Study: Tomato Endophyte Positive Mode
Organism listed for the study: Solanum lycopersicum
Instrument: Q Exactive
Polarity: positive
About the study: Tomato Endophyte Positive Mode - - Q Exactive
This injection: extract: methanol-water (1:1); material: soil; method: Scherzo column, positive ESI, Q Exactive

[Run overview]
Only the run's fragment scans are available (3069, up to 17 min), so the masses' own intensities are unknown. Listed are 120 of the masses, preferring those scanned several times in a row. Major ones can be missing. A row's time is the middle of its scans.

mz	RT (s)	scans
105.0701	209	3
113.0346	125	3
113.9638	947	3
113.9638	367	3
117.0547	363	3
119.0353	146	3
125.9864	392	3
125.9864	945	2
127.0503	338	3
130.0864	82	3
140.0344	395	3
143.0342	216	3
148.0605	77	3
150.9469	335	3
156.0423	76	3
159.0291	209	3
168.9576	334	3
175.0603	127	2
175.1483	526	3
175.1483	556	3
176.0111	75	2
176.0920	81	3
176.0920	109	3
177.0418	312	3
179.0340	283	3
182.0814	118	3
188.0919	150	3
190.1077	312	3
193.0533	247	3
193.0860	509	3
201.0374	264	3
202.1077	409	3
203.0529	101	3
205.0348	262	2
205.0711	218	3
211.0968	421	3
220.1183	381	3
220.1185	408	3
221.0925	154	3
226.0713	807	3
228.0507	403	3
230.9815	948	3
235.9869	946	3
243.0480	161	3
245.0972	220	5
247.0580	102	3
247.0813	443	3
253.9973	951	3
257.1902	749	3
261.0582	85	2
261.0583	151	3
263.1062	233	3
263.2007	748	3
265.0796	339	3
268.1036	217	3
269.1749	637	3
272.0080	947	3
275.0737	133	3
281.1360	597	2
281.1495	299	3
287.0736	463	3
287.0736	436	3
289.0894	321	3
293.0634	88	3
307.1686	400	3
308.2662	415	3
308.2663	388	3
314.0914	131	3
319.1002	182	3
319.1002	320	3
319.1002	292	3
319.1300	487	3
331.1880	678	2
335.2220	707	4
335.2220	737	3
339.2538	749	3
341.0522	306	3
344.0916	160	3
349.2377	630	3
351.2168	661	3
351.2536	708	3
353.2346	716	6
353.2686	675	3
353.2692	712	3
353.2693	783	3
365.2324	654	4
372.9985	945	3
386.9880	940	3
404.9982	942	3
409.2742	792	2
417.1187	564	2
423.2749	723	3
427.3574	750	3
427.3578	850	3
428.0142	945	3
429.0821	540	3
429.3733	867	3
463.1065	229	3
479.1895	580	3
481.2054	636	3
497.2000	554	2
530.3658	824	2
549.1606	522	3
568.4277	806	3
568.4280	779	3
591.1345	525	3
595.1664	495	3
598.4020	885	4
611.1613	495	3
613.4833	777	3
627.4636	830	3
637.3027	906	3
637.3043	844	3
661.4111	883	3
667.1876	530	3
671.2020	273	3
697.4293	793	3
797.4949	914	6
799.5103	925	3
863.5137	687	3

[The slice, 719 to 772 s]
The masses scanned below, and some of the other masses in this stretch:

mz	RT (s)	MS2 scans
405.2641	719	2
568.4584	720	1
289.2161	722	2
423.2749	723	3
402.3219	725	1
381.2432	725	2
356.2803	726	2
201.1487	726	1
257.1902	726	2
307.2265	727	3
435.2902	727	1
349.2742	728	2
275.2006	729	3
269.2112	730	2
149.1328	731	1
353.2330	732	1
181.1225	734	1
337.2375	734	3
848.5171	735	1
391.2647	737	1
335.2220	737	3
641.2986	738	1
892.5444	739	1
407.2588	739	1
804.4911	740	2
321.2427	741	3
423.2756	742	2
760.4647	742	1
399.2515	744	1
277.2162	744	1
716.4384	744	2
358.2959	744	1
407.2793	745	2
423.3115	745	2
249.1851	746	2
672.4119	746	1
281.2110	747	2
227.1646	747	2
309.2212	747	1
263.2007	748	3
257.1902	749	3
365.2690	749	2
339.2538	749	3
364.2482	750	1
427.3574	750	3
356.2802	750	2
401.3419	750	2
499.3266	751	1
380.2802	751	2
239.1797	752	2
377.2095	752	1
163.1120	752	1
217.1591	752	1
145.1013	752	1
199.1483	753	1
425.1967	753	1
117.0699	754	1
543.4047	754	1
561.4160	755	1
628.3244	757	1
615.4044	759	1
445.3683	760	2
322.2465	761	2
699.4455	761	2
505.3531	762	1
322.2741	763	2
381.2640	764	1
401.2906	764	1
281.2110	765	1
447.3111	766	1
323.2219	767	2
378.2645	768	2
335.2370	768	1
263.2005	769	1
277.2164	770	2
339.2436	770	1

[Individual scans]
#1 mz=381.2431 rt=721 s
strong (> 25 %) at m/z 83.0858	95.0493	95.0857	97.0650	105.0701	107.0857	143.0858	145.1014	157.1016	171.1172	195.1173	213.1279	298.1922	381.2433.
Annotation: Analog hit: Drospirenone | CC12CCC(=O)C=C1C1CC1C1C2CCC2(C)C1C1CC1C21CCC(=O)O1 | [M+H]+ | delta +14.0157 | +CH2. That gives C25H32O3 ([M+H]+). The scaffold is a hypothesis.
Fragment ions:
83.0858 C6H11+
95.0493 C6H7O+
95.0857 C7H11+
97.0650 C6H9O+
105.0701 C8H9+
107.0857 C8H11+
143.0858 C11H11+
145.1014 C11H13+
157.1016 C12H13+
171.1172 C13H15+
195.1173 C15H15+
381.2433 precursor

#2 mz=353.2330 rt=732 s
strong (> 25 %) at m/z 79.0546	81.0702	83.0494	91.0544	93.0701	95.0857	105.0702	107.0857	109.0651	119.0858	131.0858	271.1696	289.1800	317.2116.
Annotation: The ion is C20H33O5+.
Fragment ions:
79.0546 C6H7+
81.0702 C6H9+
83.0494 C5H7O+
91.0544 C7H7+
93.0701 C7H9+
95.0857 C7H11+
105.0702 C8H9+
107.0857 C8H11+
109.0651 C7H9O+
119.0858 C9H11+
131.0858 C10H11+
271.1696 C18H23O2+
289.1800 C18H25O3+
317.2116 C20H29O3+

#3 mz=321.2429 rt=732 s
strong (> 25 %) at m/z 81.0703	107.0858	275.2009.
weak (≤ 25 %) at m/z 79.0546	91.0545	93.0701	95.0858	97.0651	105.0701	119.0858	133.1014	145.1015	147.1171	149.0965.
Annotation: The ion is C20H33O3+.
Fragment ions:
79.0546 C6H7+
81.0703 C6H9+
91.0545 C7H7+
93.0701 C7H9+
95.0858 C7H11+
97.0651 C6H9O+
105.0701 C8H9+
107.0858 C8H11+
119.0858 C9H11+
133.1014 C10H13+
145.1015 C11H13+
147.1171 C11H15+
149.0965 C10H13O+
275.2009 C18H27O2+

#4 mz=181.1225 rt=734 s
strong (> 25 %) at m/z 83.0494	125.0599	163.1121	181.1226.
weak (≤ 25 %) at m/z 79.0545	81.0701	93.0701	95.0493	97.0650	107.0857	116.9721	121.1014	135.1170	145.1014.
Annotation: Likely formula C11H16O2 ([M+H]+, ion C11H17O2+).
Ranked candidates for C11H16O2 [M+H]+:
3-methyl-1-(7-oxabicyclo[2.2.1]heptan-2-yl)but-2-en-1-one, CC(C)=CC(=O)C1CC2CCC1O2: 0.10
2,2-dimethyl-5,6,7,8-tetrahydro-3H-chromen-4-one, CC1(C)CC(=O)C2=C(CCCC2)O1: 0.06
CC(C)=CC(=O)CC1CCCC1=O (in silico): 0.03
other: 0.81
Fragment ions:
79.0545 C6H7+
81.0701 C6H9+
83.0494 C5H7O+
93.0701 C7H9+
95.0493 C6H7O+
97.0650 C6H9O+
107.0857 C8H11+
121.1014 C9H13+
125.0599 C7H9O2+
135.1170 C10H15+
145.1014 C11H13+
163.1121 C11H15O+
181.1226 precursor

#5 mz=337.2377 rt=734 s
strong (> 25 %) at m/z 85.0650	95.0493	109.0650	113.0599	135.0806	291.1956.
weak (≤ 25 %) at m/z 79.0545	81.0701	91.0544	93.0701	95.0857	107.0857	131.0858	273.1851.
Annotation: The ion is C20H33O4+.
Fragment ions:
79.0545 C6H7+
81.0701 C6H9+
85.0650 C5H9O+
91.0544 C7H7+
93.0701 C7H9+
95.0493 C6H7O+
95.0857 C7H11+
107.0857 C8H11+
109.0650 C7H9O+
113.0599 C6H9O2+
131.0858 C10H11+
135.0806 C9H11O+
273.1851 C18H25O2+
291.1956 C18H27O3+

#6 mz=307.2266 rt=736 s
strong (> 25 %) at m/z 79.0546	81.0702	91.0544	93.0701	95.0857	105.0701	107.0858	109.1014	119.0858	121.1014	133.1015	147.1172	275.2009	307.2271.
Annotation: The ion is C19H31O3+.
Fragment ions:
79.0546 C6H7+
81.0702 C6H9+
91.0544 C7H7+
93.0701 C7H9+
95.0857 C7H11+
105.0701 C8H9+
107.0858 C8H11+
109.1014 C8H13+
119.0858 C9H11+
121.1014 C9H13+
133.1015 C10H13+
147.1172 C11H15+
275.2009 C18H27O2+
307.2271 precursor

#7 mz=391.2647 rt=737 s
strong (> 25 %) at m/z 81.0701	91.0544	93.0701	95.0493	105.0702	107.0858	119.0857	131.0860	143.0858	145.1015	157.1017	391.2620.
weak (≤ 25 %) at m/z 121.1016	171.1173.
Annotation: Best ion formula, uncertain: C27H35O2+.
Fragment ions:
81.0701 C6H9+
91.0544 C7H7+
93.0701 C7H9+
95.0493 C6H7O+
105.0702 C8H9+
107.0858 C8H11+
119.0857 C9H11+
121.1016 C9H13+
131.0860 C10H11+
143.0858 C11H11+
145.1015 C11H13+
157.1017 C12H13+
171.1173 C13H15+
391.2620 precursor

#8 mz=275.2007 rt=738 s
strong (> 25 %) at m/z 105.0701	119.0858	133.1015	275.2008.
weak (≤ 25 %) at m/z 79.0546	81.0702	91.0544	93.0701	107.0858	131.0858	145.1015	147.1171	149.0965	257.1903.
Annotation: The ion is C18H27O2+.
Fragment ions:
79.0546 C6H7+
81.0702 C6H9+
91.0544 C7H7+
93.0701 C7H9+
105.0701 C8H9+
107.0858 C8H11+
119.0858 C9H11+
131.0858 C10H11+
133.1015 C10H13+
145.1015 C11H13+
147.1171 C11H15+
149.0965 C10H13O+
257.1903 C18H25O+
275.2008 precursor

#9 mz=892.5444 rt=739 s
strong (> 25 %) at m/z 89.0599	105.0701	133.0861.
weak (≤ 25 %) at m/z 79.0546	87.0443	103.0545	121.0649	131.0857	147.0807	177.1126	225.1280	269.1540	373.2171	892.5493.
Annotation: Likely formula C48H74O14 ([M+NH4]+, ion C48H78NO14+). Likely class: Benzene and substituted derivatives.
Fragment ions:
87.0443 C4H7O2+
105.0701 C8H9+
121.0649 C8H9O+
131.0857 C10H11+
147.0807 C10H11O+
225.1280 C16H17O+
373.2171 C26H29O2+
892.5493 precursor

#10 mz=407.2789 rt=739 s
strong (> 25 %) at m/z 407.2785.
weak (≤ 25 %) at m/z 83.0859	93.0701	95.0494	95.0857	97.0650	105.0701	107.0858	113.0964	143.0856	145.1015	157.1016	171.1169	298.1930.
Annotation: The ion is C24H39O5+. This ion alone may not settle the call.
Fragment ions:
83.0859 C6H11+
93.0701 C7H9+
95.0494 C6H7O+
95.0857 C7H11+
97.0650 C6H9O+
105.0701 C8H9+
107.0858 C8H11+
113.0964 C7H13O+
143.0856 C11H11+
145.1015 C11H13+
157.1016 C12H13+
171.1169 C13H15+
407.2785 precursor

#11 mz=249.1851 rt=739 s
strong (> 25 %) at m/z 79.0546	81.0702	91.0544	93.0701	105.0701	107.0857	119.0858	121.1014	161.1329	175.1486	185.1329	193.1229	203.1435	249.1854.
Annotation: The ion is C16H25O2+.
Fragment ions:
79.0546 C6H7+
81.0702 C6H9+
91.0544 C7H7+
93.0701 C7H9+
105.0701 C8H9+
107.0857 C8H11+
119.0858 C9H11+
121.1014 C9H13+
161.1329 C12H17+
175.1486 C13H19+
185.1329 C14H17+
193.1229 C12H17O2+
203.1435 C14H19O+
249.1854 precursor

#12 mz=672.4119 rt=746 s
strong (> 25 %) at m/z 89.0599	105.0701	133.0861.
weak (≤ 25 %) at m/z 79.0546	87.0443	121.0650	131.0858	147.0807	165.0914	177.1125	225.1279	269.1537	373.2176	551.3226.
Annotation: Tentative formulas, best first: C38H58NO9+ 0.53. Assuming C38H58NO9+: fragments: 551.3226 C30H47O9+, 269.1537 C18H21O2+, 225.1279 C16H17O+, 147.0807 C10H11O+, 131.0858 C10H11+, 121.0650 C8H9O+, 105.0701 C8H9+, 87.0443 C4H7O2+.

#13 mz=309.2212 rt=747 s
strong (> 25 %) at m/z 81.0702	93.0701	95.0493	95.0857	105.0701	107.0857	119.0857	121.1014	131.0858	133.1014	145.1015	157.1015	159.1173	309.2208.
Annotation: The ion is C22H29O+.
Ranked candidates:
CC(C=CC=C(C)C=CC1C(C)=CC(O)CC1(C)C)=CC=CC=O as [M+H-H2O]+: 0.19
CC(C=CC=C(C)C=CC=CC1=C(C)C=CCC1(C)C)=CC=O as [M+H]+: 0.11
2,6,11,15-tetramethyloctadeca-2,4,6,8,10,12,14,16-octaenal, CC=CC(C)=CC=CC(C)=CC=CC=C(C)C=CC=C(C)C=O as [M+H]+: 0.04
other: 0.66
Fragment ions:
81.0702 C6H9+
93.0701 C7H9+
95.0493 C6H7O+
95.0857 C7H11+
105.0701 C8H9+
107.0857 C8H11+
119.0857 C9H11+
121.1014 C9H13+
131.0858 C10H11+
133.1014 C10H13+
145.1015 C11H13+
157.1015 C12H13+
159.1173 C12H15+
309.2208 precursor

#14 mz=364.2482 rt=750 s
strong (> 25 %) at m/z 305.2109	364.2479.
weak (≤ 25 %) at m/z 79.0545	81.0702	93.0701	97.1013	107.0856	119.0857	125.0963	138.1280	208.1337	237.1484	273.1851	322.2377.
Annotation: The ion is C21H34NO4+.
Fragment ions:
79.0545 C6H7+
81.0702 C6H9+
93.0701 C7H9+
97.1013 C7H13+
107.0856 C8H11+
119.0857 C9H11+
125.0963 C8H13O+
138.1280 C9H16N+
208.1337 C12H18NO2+
237.1484 C14H21O3+
273.1851 C18H25O2+
305.2109 C19H29O3+
322.2377 C19H32NO3+
364.2479 precursor

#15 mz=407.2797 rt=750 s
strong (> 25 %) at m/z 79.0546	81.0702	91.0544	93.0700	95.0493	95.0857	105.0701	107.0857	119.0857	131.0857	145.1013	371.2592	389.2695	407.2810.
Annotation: The ion is C24H39O5+.
Fragment ions:
79.0546 C6H7+
81.0702 C6H9+
91.0544 C7H7+
93.0700 C7H9+
95.0493 C6H7O+
95.0857 C7H11+
105.0701 C8H9+
107.0857 C8H11+
119.0857 C9H11+
131.0857 C10H11+
145.1013 C11H13+
371.2592 C24H35O3+
389.2695 C24H37O4+
407.2810 precursor

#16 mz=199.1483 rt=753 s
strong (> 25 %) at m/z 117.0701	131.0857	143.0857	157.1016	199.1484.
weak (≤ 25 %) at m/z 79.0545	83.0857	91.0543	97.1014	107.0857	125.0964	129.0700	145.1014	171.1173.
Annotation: The ion is C15H19+.
Fragment ions:
79.0545 C6H7+
83.0857 C6H11+
91.0543 C7H7+
97.1014 C7H13+
107.0857 C8H11+
117.0701 C9H9+
129.0700 C10H9+
131.0857 C10H11+
143.0857 C11H11+
145.1014 C11H13+
157.1016 C12H13+
171.1173 C13H15+
199.1484 precursor

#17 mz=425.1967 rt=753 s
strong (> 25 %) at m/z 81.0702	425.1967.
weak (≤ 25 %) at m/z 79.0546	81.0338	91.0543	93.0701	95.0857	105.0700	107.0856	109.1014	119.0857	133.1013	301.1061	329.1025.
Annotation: Best ion formula, uncertain: C25H29O6+.
Fragment ions:
79.0546 C6H7+
81.0338 C5H5O+
81.0702 C6H9+
91.0543 C7H7+
93.0701 C7H9+
95.0857 C7H11+
105.0700 C8H9+
107.0856 C8H11+
109.1014 C8H13+
119.0857 C9H11+
133.1013 C10H13+
301.1061 C17H17O5+
329.1025 C18H17O6+
425.1967 precursor

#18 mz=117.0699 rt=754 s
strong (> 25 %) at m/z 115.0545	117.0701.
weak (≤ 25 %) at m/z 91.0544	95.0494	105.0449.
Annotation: The ion is C9H9+.

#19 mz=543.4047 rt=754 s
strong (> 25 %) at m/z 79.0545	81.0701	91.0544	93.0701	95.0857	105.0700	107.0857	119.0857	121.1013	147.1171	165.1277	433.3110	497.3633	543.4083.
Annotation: The ion is C34H55O5+.
Fragment ions:
79.0545 C6H7+
81.0701 C6H9+
91.0544 C7H7+
93.0701 C7H9+
95.0857 C7H11+
105.0700 C8H9+
107.0857 C8H11+
119.0857 C9H11+
121.1013 C9H13+
147.1171 C11H15+
165.1277 C11H17O+
497.3633 C32H49O4+
543.4083 precursor

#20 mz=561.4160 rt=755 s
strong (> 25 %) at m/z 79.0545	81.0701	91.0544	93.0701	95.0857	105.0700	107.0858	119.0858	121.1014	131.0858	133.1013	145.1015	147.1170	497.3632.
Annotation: Likely formula C34H56O6 ([M+H]+, ion C34H57O6+).
Fragment ions:
79.0545 C6H7+
81.0701 C6H9+
91.0544 C7H7+
93.0701 C7H9+
95.0857 C7H11+
105.0700 C8H9+
107.0858 C8H11+
119.0858 C9H11+
121.1014 C9H13+
131.0858 C10H11+
133.1013 C10H13+
145.1015 C11H13+
147.1170 C11H15+
497.3632 C32H49O4+

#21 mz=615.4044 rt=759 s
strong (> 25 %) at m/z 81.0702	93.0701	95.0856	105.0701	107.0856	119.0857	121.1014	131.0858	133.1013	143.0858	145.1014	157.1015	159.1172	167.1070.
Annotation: Likely formula C40H54O5 ([M+H]+, ion C40H55O5+). This scan alone may not settle the call.
Fragment ions:
81.0702 C6H9+
93.0701 C7H9+
95.0856 C7H11+
105.0701 C8H9+
107.0856 C8H11+
119.0857 C9H11+
121.1014 C9H13+
131.0858 C10H11+
133.1013 C10H13+
143.0858 C11H11+
145.1014 C11H13+
157.1015 C12H13+
159.1172 C12H15+
167.1070 C10H15O2+

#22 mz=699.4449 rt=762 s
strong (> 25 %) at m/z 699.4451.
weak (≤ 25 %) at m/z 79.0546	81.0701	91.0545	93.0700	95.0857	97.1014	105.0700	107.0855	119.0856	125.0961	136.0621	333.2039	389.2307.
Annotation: Best ion formula, uncertain: C39H64NaO9+.
Fragment ions:
79.0546 C6H7+
81.0701 C6H9+
91.0545 C7H7+
93.0700 C7H9+
95.0857 C7H11+
97.1014 C7H13+
105.0700 C8H9+
107.0855 C8H11+
119.0856 C9H11+
125.0961 C8H13O+
333.2039 C18H30NaO4+
389.2307 C21H34NaO5+
699.4451 precursor

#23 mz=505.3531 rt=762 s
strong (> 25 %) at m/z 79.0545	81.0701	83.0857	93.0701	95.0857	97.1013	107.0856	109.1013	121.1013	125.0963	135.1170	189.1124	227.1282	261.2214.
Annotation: The ion is C30H49O6+.
Fragment ions:
79.0545 C6H7+
81.0701 C6H9+
83.0857 C6H11+
93.0701 C7H9+
95.0857 C7H11+
97.1013 C7H13+
107.0856 C8H11+
109.1013 C8H13+
121.1013 C9H13+
125.0963 C8H13O+
135.1170 C10H15+
189.1124 C9H17O4+
227.1282 C12H19O4+
261.2214 C18H29O+

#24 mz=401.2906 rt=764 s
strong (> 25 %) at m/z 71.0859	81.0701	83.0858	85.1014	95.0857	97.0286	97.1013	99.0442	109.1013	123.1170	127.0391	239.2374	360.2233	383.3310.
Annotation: The ion is C22H41O6+.
Fragment ions:
71.0859 C5H11+
81.0701 C6H9+
83.0858 C6H11+
85.1014 C6H13+
95.0857 C7H11+
97.0286 C5H5O2+
97.1013 C7H13+
99.0442 C5H7O2+
109.1013 C8H13+
123.1170 C9H15+
127.0391 C6H7O3+
239.2374 C16H31O+

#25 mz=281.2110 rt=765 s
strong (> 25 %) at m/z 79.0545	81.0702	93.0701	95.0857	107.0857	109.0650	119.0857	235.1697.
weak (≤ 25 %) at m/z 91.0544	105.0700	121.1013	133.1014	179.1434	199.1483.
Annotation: Likely formula C17H28O3 ([M+H]+, ion C17H29O3+).
Fragment ions:
79.0545 C6H7+
81.0702 C6H9+
91.0544 C7H7+
93.0701 C7H9+
95.0857 C7H11+
105.0700 C8H9+
107.0857 C8H11+
109.0650 C7H9O+
119.0857 C9H11+
121.1013 C9H13+
133.1014 C10H13+
179.1434 C12H19O+
199.1483 C15H19+
235.1697 C15H23O2+

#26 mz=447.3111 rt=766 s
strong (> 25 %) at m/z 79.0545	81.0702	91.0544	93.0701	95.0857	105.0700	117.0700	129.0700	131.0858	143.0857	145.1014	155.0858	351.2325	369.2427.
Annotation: The ion is C27H43O5+.
Fragment ions:
79.0545 C6H7+
81.0702 C6H9+
91.0544 C7H7+
93.0701 C7H9+
95.0857 C7H11+
105.0700 C8H9+
117.0700 C9H9+
129.0700 C10H9+
131.0858 C10H11+
143.0857 C11H11+
145.1014 C11H13+
155.0858 C12H11+
351.2325 C24H31O2+
369.2427 C24H33O3+

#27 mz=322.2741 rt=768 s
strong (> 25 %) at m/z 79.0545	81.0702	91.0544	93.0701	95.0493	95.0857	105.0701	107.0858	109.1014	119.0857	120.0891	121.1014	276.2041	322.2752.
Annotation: The ion is C20H36NO2+.
Fragment ions:
79.0545 C6H7+
81.0702 C6H9+
91.0544 C7H7+
93.0701 C7H9+
95.0493 C6H7O+
95.0857 C7H11+
105.0701 C8H9+
107.0858 C8H11+
109.1014 C8H13+
119.0857 C9H11+
121.1014 C9H13+
322.2752 precursor

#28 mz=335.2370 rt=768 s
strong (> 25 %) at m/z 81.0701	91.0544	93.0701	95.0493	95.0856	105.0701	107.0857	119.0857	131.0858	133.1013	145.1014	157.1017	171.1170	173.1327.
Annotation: Best ion formula, uncertain: C24H31O+.
Fragment ions:
81.0701 C6H9+
91.0544 C7H7+
93.0701 C7H9+
95.0493 C6H7O+
95.0856 C7H11+
105.0701 C8H9+
107.0857 C8H11+
119.0857 C9H11+
131.0858 C10H11+
133.1013 C10H13+
145.1014 C11H13+
157.1017 C12H13+
171.1170 C13H15+
173.1327 C13H17+

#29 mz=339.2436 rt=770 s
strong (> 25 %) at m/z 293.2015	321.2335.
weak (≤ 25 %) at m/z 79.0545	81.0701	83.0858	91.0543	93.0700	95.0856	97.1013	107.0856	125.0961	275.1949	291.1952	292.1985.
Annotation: Best ion formula, uncertain: C22H31N2O+.
Ranked candidates for C22H30N2O [M+H]+:
CC12CCC(O)CC1=CCC1C2CCC2(C)C(n3ccnc3)=CCC12: 0.27
CC12CCC(O)CC1=CCC1C2CCC2(C)C(c3ccn[nH]3)=CCC12: 0.10
CC12CCC(O)CC1=CCC1C2CCC2(C)C(c3cnc[nH]3)=CCC12: 0.05
CC12CCC(O)CC1=CCC1C2CCC2(C)C(n3cccn3)=CCC12: 0.04
other: 0.54
Fragment ions:
79.0545 C6H7+
81.0701 C6H9+
83.0858 C6H11+
91.0543 C7H7+
93.0700 C7H9+
95.0856 C7H11+
97.1013 C7H13+
107.0856 C8H11+
125.0961 C8H13O+
293.2015 C20H25N2+
321.2335 C22H29N2+

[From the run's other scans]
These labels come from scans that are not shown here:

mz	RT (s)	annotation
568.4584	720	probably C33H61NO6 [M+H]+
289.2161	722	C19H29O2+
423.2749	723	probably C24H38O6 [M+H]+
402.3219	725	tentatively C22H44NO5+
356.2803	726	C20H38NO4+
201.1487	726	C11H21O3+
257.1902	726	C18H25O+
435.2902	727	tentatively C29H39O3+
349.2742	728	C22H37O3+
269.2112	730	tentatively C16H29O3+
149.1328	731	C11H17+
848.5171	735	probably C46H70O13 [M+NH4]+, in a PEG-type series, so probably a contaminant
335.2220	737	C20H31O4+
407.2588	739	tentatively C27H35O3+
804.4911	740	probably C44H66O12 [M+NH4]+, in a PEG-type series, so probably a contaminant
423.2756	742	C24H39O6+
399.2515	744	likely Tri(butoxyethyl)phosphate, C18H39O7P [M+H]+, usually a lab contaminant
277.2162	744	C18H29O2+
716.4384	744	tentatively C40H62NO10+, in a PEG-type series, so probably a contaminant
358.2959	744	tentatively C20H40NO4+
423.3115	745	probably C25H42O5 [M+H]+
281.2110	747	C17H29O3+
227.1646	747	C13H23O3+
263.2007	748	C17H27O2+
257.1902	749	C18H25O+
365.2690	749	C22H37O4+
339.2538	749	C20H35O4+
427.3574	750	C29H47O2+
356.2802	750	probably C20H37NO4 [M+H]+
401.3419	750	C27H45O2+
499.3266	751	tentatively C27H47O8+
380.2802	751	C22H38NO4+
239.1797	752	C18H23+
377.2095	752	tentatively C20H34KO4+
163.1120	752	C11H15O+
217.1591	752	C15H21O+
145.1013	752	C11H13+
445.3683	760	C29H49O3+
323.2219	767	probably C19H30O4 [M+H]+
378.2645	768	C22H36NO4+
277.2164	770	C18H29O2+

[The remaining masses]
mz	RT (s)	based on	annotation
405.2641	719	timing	probably [M+H-H2O]+ of the molecule that gives 423.2749 (C24H38O6)
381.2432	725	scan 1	probably C25H32O3 [M+H]+
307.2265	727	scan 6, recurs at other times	C19H31O3+ (perhaps background, or a peak's tail)
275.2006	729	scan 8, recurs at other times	C18H27O2+ (perhaps background, or a peak's tail)
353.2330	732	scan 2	C20H33O5+
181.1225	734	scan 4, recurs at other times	probably C11H16O2 [M+H]+ (perhaps background, or a peak's tail)
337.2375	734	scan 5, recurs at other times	C20H33O4+ (perhaps background, or a peak's tail)
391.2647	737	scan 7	tentatively C27H35O2+
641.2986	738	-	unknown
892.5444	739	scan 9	probably C48H74O14 [M+NH4]+, in a PEG-type series, so probably a contaminant
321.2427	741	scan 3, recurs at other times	C20H33O3+ (perhaps background, or a peak's tail)
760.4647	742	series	probably a PEG-type polymer or detergent, in a series with steps of C2H4O
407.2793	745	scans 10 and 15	probably C24H39O5+
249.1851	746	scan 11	C16H25O2+
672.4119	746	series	probably a PEG-type polymer or detergent, in a series with steps of C2H4O
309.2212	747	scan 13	C22H29O+
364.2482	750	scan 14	C21H34NO4+
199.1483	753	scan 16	C15H19+
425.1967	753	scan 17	tentatively C25H29O6+
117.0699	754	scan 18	probably C9H9+
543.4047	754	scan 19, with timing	probably [M+H-H2O]+ of the molecule that gives 561.4160 (C34H56O6)
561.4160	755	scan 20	probably C34H56O6 [M+H]+
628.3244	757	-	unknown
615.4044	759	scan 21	probably C40H54O5 [M+H]+
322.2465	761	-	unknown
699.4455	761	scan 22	tentatively C39H64NaO9+
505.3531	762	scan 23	C30H49O6+
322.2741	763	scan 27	C20H36NO2+
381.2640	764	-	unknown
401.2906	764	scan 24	C22H41O6+
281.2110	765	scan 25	probably C17H28O3 [M+H]+
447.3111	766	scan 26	C27H43O5+
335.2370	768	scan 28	tentatively C24H31O+
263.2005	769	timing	probably [M+H-H2O]+ of the molecule that gives 281.2110 (C17H28O3)
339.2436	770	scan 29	tentatively C22H31N2O+

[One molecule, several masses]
- At 723 s, 2 masses probably come from one molecule, C24H38O6: 423.2749 [M+H]+ and 405.2641 [M+H-H2O]+.
- At 755 s, 2 masses probably come from one molecule, C34H56O6: 561.4160 [M+H]+ and 543.4047 [M+H-H2O]+.
- At 765 s, 2 masses probably come from one molecule, C17H28O3: 281.2110 [M+H]+ and 263.2005 [M+H-H2O]+.